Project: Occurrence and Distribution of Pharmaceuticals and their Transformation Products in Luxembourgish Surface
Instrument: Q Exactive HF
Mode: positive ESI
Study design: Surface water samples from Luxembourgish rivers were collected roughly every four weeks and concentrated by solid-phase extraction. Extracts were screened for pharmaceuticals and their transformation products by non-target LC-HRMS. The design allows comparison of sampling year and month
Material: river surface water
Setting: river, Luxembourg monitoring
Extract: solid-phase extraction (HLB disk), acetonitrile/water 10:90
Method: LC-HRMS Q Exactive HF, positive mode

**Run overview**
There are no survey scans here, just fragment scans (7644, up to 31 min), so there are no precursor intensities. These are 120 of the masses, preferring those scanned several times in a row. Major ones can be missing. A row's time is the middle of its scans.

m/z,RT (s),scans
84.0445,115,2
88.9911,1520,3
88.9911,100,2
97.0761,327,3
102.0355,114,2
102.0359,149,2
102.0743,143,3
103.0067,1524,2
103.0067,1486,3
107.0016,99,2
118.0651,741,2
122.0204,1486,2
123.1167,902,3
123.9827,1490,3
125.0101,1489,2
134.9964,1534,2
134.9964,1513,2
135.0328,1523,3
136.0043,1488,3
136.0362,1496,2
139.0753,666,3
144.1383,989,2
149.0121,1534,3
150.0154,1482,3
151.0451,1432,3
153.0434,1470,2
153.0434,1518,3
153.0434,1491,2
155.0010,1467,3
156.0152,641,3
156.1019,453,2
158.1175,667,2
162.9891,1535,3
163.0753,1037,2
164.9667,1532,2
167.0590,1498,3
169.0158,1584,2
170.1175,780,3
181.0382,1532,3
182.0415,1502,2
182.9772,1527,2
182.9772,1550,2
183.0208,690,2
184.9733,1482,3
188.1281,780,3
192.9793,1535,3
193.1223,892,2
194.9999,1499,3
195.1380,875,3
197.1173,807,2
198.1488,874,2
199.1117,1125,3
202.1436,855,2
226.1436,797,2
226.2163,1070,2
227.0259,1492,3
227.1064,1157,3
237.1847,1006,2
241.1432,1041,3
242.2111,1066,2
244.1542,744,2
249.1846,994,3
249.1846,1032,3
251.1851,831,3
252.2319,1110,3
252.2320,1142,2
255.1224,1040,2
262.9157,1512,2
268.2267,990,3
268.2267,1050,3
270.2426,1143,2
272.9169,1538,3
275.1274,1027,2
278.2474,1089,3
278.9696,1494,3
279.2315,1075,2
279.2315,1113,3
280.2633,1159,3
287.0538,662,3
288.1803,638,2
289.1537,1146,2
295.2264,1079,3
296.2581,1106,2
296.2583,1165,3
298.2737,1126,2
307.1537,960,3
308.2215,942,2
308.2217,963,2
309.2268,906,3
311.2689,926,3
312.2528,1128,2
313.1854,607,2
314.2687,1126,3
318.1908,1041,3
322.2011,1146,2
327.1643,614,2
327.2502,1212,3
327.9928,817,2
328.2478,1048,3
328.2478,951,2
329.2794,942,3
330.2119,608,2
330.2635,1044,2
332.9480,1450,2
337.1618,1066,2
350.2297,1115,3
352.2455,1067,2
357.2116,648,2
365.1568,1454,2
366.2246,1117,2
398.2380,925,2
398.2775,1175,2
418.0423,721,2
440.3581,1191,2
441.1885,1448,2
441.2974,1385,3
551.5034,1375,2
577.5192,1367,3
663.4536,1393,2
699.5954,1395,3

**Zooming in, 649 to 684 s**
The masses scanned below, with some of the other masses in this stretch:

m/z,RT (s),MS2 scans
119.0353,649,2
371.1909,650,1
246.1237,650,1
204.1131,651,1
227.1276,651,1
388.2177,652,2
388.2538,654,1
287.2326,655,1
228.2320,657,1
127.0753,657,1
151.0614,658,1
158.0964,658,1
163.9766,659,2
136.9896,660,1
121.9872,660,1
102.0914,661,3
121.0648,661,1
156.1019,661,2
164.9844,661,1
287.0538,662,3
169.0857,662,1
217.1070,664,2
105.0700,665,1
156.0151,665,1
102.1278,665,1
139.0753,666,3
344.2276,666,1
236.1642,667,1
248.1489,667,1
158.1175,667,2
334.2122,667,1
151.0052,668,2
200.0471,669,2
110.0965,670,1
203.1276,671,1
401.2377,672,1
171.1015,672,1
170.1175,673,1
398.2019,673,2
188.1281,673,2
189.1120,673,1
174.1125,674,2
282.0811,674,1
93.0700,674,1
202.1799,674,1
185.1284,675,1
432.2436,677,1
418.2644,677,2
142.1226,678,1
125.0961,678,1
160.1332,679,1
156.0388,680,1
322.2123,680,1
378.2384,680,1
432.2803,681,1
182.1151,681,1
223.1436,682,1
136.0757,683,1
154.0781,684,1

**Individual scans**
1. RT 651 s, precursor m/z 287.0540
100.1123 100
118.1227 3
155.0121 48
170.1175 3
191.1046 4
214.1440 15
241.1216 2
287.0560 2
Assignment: Tentative composition C10H12ClN4O4+. Much of the strong signal is not assigned to this ion.

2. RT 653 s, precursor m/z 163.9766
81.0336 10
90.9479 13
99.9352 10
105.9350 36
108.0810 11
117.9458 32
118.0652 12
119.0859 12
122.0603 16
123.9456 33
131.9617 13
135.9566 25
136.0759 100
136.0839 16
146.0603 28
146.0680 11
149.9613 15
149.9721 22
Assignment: Reads as inorganic or metal-containing ion.

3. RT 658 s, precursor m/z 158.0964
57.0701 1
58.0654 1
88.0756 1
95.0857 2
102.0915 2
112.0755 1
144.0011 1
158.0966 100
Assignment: Not annotated.

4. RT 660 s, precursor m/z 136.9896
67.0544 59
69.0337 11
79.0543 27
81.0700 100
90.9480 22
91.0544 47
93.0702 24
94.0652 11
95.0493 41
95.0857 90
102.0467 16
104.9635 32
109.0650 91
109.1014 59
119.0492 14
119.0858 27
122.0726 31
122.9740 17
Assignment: Neutral losses: CH4O to 104.9635, C2H6O to 90.9480.

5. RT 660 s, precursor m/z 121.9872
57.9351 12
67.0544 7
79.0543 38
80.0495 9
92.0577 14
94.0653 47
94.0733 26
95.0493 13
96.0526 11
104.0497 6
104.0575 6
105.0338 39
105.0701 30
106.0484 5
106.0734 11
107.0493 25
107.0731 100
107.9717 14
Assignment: Unassigned.

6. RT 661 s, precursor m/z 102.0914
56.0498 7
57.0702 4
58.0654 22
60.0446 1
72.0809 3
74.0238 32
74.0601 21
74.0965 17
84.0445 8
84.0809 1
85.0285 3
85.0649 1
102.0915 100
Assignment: Ion formula C5H12NO+; adduct and structure open.
Annotated peaks: 102.0915 precursor; 74.0965 C4H12N+; 74.0601 C3H8NO+; 72.0809 C4H10N+; 58.0654 C3H8N+; 57.0702 C4H9+; 56.0498 C3H6N+

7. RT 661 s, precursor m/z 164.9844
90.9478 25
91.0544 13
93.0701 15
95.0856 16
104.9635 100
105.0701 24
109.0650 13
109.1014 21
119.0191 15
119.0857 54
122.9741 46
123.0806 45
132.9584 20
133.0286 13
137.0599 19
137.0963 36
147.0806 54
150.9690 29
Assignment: Probably not a sample metabolite as such: iron adduct ion, FeC3H9O4+. A better scan would help confirm this.

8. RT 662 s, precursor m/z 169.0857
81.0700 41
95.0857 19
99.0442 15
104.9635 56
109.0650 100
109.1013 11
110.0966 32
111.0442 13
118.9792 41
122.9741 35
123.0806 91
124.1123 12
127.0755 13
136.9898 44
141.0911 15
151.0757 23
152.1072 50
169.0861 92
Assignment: Ion C9H13O3+, likely [M+H]+ of C9H12O3; structure open.
Chance of each structure for C9H12O3 [M+H]+: Salinilactone E, CC(C)C(=O)C12CC1COC2=O, p=0.14; 3-methyl-2-(3-oxobutyl)-2H-furan-5-one, CC(=O)CCC1OC(=O)C=C1C, p=0.07; CC12CCC(=O)C1CC(=O)OC2, p=0.06; something else, p=0.73
Annotated peaks: 169.0861 precursor; 151.0757 C9H11O2+; 141.0911 C8H13O2+; 127.0755 C7H11O2+; 123.0806 C8H11O+; 111.0442 C6H7O2+; 109.0650 C7H9O+; 99.0442 C5H7O2+; 95.0857 C7H11+; 81.0700 C6H9+

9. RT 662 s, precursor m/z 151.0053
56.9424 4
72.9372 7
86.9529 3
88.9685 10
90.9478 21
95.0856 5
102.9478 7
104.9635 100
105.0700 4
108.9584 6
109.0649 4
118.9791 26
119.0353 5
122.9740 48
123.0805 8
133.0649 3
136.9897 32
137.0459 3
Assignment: Reads as inorganic or metal-containing ion.

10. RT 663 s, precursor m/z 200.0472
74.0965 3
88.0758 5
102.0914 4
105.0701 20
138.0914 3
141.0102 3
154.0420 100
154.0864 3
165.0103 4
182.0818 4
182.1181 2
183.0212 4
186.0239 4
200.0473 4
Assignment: Ion C9H11ClNO2+, likely [M+H]+ of C9H10ClNO2; structure open. The call may need more than this one scan.
Chance of each structure for C9H10ClNO2 [M+H]+: Fenclonine, NC(Cc1ccc(Cl)cc1)C(=O)O, p=0.39; 2-Chloro-phenylalanine, NC(Cc1ccccc1Cl)C(=O)O, p=0.10; 3-chloro-phenylalanine, NC(Cc1cccc(Cl)c1)C(=O)O, p=0.06; something else, p=0.45
Annotated peaks: 200.0473 precursor; 165.0103 C9H6ClO+; 154.0420 C8H9ClN+; 105.0701 C8H9+

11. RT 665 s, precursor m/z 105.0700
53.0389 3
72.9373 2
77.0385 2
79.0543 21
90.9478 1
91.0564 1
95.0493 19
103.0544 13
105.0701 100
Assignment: Ion formula C8H9+; adduct and structure open.

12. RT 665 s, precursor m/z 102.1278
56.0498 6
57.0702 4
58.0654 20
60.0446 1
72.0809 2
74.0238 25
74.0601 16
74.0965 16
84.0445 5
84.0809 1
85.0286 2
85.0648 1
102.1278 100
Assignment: Ion C6H16N+, likely [M+H]+ of C6H15N; structure open.

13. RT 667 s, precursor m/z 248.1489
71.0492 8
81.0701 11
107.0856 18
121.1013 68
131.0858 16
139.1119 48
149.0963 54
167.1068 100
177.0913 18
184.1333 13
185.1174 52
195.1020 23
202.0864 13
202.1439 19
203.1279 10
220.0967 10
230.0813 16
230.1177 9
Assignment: Ion C11H22NO5+, likely [M+NH4]+ of C11H18O5; structure open.
Annotated peaks: 203.1279 C10H19O4+; 202.1439 C10H20NO3+; 195.1020 C11H15O3+; 185.1174 C10H17O3+; 184.1333 C10H18NO2+; 177.0913 C11H13O2+; 167.1068 C10H15O2+; 149.0963 C10H13O+; 139.1119 C9H15O+; 131.0858 C10H11+; 121.1013 C9H13+; 107.0856 C8H11+; 81.0701 C6H9+; 71.0492 C4H7O+

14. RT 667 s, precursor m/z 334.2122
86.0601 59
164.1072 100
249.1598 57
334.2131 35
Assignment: Ion C18H28N3O3+, likely [M+H]+ of C18H27N3O3; structure open.
Annotated peaks: 334.2131 precursor; 249.1598 C14H21N2O2+; 164.1072 C10H14NO+; 86.0601 C4H8NO+

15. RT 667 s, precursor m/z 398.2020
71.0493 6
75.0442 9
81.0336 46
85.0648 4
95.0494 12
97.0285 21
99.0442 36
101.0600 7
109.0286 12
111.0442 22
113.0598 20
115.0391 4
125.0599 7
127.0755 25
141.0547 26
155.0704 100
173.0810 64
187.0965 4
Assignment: Ion C16H32NO10+, likely [M+NH4]+ of C16H28O10; structure open.
Annotated peaks: 173.0810 C8H13O4+; 155.0704 C8H11O3+; 141.0547 C7H9O3+; 127.0755 C7H11O2+; 125.0599 C7H9O2+; 113.0598 C6H9O2+; 111.0442 C6H7O2+; 109.0286 C6H5O2+; 101.0600 C5H9O2+; 99.0442 C5H7O2+; 97.0285 C5H5O2+; 95.0494 C6H7O+; 81.0336 C5H5O+; 75.0442 C3H7O2+; 71.0493 C4H7O+

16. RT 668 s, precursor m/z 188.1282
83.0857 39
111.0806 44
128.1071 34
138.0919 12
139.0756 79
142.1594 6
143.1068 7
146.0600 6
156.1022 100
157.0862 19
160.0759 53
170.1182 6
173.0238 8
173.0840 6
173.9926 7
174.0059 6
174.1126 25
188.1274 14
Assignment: Ion C9H18NO3+, likely [M+H]+ of C9H17NO3; structure open.
Annotated peaks: 188.1274 precursor; 174.1126 C8H16NO3+; 170.1182 C9H16NO2+; 157.0862 C8H13O3+; 156.1022 C8H14NO2+; 143.1068 C8H15O2+; 139.0756 C8H11O2+; 138.0919 C8H12NO+; 128.1071 C7H14NO+; 111.0806 C7H11O+; 83.0857 C6H11+

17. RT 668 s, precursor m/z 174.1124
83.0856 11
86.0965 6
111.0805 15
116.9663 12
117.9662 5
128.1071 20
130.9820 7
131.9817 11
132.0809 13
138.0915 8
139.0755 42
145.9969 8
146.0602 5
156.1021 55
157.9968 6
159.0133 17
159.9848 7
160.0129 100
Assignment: Ion formula C8H16NO3+; adduct and structure open. Another ion of the same compound would help confirm this.

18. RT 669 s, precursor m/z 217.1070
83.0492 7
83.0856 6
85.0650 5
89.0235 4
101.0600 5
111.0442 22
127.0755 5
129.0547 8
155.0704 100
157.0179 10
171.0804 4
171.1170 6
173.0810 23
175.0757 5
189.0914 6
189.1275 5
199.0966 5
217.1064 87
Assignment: Ion C10H17O5+, likely [M+H]+ of C10H16O5; structure open.
Chance of each structure: Lactone G (AA-DEG), O=C1CCCCC(=O)OCCOCCO1 as [M+H]+, p=0.21; bis(2-hydroxyethyl) hexanedioate, O=C(CCCCC(=O)OCCO)OCCO as [M+H-H2O]+, p=0.06; something else, p=0.73
Annotated peaks: 217.1064 precursor; 199.0966 C10H15O4+; 173.0810 C8H13O4+; 155.0704 C8H11O3+; 129.0547 C6H9O3+; 127.0755 C7H11O2+; 111.0442 C6H7O2+; 101.0600 C5H9O2+; 89.0235 C3H5O3+; 85.0650 C5H9O+; 83.0856 C6H11+; 83.0492 C5H7O+

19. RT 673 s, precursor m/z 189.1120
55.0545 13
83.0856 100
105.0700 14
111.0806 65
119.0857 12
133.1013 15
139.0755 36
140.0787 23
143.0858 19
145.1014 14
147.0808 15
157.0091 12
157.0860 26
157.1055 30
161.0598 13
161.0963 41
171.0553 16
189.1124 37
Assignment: Tentative composition C9H17O4+. The call may need more than this one scan.
Annotated peaks: 189.1124 precursor; 157.0860 C8H13O3+; 139.0755 C8H11O2+; 111.0806 C7H11O+; 105.0700 C8H9+; 83.0856 C6H11+; 55.0545 C4H7+

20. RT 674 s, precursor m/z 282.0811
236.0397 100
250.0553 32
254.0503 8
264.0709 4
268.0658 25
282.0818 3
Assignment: Neutral losses: CH4O to 250.0553, C2H6O to 236.0397.

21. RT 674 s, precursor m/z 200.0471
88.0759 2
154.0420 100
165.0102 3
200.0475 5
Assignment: Tentatively Fenclonine, NC(Cc1ccc(Cl)cc1)C(=O)O (C9H10ClNO2, [M+H]+). Class: Carboxylic acids and derivatives.
Chance of each structure for C9H10ClNO2 [M+H]+: Fenclonine, NC(Cc1ccc(Cl)cc1)C(=O)O, p=0.57; something else, p=0.43
Annotated peaks: 200.0475 precursor; 154.0420 C8H9ClN+

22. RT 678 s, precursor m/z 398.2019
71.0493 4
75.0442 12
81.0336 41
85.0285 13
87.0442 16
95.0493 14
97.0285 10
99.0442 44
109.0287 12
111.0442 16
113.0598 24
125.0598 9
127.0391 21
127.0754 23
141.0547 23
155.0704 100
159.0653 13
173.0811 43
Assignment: Ion C16H32NO10+, likely [M+NH4]+ of C16H28O10; structure open.
Annotated peaks: 173.0811 C8H13O4+; 159.0653 C7H11O4+; 155.0704 C8H11O3+; 141.0547 C7H9O3+; 127.0754 C7H11O2+; 127.0391 C6H7O3+; 125.0598 C7H9O2+; 113.0598 C6H9O2+; 111.0442 C6H7O2+; 109.0287 C6H5O2+; 99.0442 C5H7O2+; 97.0285 C5H5O2+; 95.0493 C6H7O+; 87.0442 C4H7O2+; 85.0285 C4H5O2+; 81.0336 C5H5O+; 75.0442 C3H7O2+; 71.0493 C4H7O+

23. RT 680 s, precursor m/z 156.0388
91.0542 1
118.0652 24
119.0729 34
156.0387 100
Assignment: Ion formula C8H9ClN+; adduct and structure open. The selected precursor is its M+2 isotope peak.

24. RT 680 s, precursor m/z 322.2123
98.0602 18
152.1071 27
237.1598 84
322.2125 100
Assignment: Ion C17H28N3O3+, likely [M+H]+ of C17H27N3O3; structure open.
Annotated peaks: 322.2125 precursor; 237.1598 C13H21N2O2+; 152.1071 C9H14NO+; 98.0602 C5H8NO+

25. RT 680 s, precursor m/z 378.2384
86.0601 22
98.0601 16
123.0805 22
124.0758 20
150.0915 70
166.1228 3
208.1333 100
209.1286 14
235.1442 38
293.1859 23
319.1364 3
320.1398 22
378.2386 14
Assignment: Formula candidates: C20H32N3O4+ 0.79. Top candidate: [M+H]+ of C20H31N3O4. Assuming C20H32N3O4+: assigned product ions: 293.1859 C16H25N2O3+, 235.1442 C13H19N2O2+, 209.1286 C11H17N2O2+, 208.1333 C12H18NO2+, 150.0915 C9H12NO+, 124.0758 C7H10NO+, 123.0805 C8H11O+, 98.0601 C5H8NO+, 86.0601 C4H8NO+.

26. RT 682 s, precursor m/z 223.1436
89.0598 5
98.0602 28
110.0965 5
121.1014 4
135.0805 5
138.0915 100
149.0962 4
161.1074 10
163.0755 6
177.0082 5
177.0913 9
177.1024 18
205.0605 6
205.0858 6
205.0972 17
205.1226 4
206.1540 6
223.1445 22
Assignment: Tentative composition C12H19N2O2+.
Annotated peaks: 223.1445 precursor; 177.1024 C10H13N2O+; 177.0913 C11H13O2+; 163.0755 C10H11O2+; 161.1074 C10H13N2+; 138.0915 C8H12NO+; 135.0805 C9H11O+; 121.1014 C9H13+; 110.0965 C7H12N+; 98.0602 C5H8NO+

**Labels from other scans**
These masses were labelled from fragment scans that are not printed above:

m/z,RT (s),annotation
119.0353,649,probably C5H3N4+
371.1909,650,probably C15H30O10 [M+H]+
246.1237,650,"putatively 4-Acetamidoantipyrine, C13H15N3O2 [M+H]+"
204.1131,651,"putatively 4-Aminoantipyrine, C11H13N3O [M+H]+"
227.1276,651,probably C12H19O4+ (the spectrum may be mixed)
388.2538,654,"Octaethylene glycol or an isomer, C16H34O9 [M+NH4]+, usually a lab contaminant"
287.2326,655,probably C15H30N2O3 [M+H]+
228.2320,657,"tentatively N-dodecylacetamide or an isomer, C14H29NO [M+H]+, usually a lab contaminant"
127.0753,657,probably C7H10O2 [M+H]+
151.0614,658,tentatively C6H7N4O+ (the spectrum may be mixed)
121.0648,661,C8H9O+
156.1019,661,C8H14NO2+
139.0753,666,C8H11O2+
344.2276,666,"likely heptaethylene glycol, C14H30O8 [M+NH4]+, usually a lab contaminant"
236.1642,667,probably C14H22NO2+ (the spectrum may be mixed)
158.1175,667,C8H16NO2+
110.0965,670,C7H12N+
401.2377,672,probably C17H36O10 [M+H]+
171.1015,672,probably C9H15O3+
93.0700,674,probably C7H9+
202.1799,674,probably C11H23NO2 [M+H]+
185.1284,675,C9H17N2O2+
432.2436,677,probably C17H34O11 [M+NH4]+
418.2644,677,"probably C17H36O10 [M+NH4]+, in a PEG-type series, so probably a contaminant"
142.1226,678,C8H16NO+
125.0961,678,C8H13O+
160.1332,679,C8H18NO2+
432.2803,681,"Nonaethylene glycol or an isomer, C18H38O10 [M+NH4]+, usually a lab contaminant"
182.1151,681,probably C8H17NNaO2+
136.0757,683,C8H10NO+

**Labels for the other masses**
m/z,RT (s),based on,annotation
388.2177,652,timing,probably [M+NH4]+ of the molecule that gives 371.1909 (C15H30O10)
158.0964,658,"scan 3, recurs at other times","unlabelled (perhaps background, or a peak's tail)"
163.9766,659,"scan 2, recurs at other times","probably an inorganic or metal-containing ion (perhaps background, or a peak's tail)"
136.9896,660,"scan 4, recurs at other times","unlabelled (perhaps background, or a peak's tail)"
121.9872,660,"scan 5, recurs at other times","unlabelled (perhaps background, or a peak's tail)"
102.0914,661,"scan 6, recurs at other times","C5H12NO+ (perhaps background, or a peak's tail)"
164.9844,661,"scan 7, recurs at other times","probably an iron adduct ion (perhaps background, or a peak's tail)"
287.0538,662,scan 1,tentatively C10H12ClN4O4+ (the spectrum may be mixed)
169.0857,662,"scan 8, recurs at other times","probably C9H12O3 [M+H]+ (perhaps background, or a peak's tail)"
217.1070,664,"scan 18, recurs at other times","probably C10H16O5 [M+H]+ (perhaps background, or a peak's tail)"
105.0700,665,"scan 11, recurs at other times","probably C8H9+ (perhaps background, or a peak's tail)"
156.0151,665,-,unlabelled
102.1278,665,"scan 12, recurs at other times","probably C6H15N [M+H]+ (perhaps background, or a peak's tail)"
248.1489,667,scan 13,probably C11H18O5 [M+NH4]+
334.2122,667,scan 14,probably C18H27N3O3 [M+H]+
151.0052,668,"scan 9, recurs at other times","probably an inorganic or metal-containing ion (perhaps background, or a peak's tail)"
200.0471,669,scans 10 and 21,"tentatively Fenclonine, C9H10ClNO2 [M+H]+, often an added standard"
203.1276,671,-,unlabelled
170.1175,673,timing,probably [M+H-H2O]+ of the molecule that gives 188.1281 (C9H17NO3)
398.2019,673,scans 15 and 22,probably C16H28O10 [M+NH4]+
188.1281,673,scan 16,probably C9H17NO3 [M+H]+
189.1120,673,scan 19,tentatively C9H17O4+
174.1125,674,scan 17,probably C8H16NO3+
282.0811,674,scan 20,unlabelled
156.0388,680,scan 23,perhaps an isotope peak of C8H9ClN+
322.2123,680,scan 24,probably C17H27N3O3 [M+H]+
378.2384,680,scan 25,unlabelled
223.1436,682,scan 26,tentatively C12H19N2O2+
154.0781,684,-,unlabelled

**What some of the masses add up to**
- At 650 s, 2 masses probably come from one molecule, C15H30O10: 371.1909 [M+H]+ and 388.2177 [M+NH4]+.
- At 673 s, 2 masses probably come from one molecule, C9H17NO3: 188.1281 [M+H]+ and 170.1175 [M+H-H2O]+.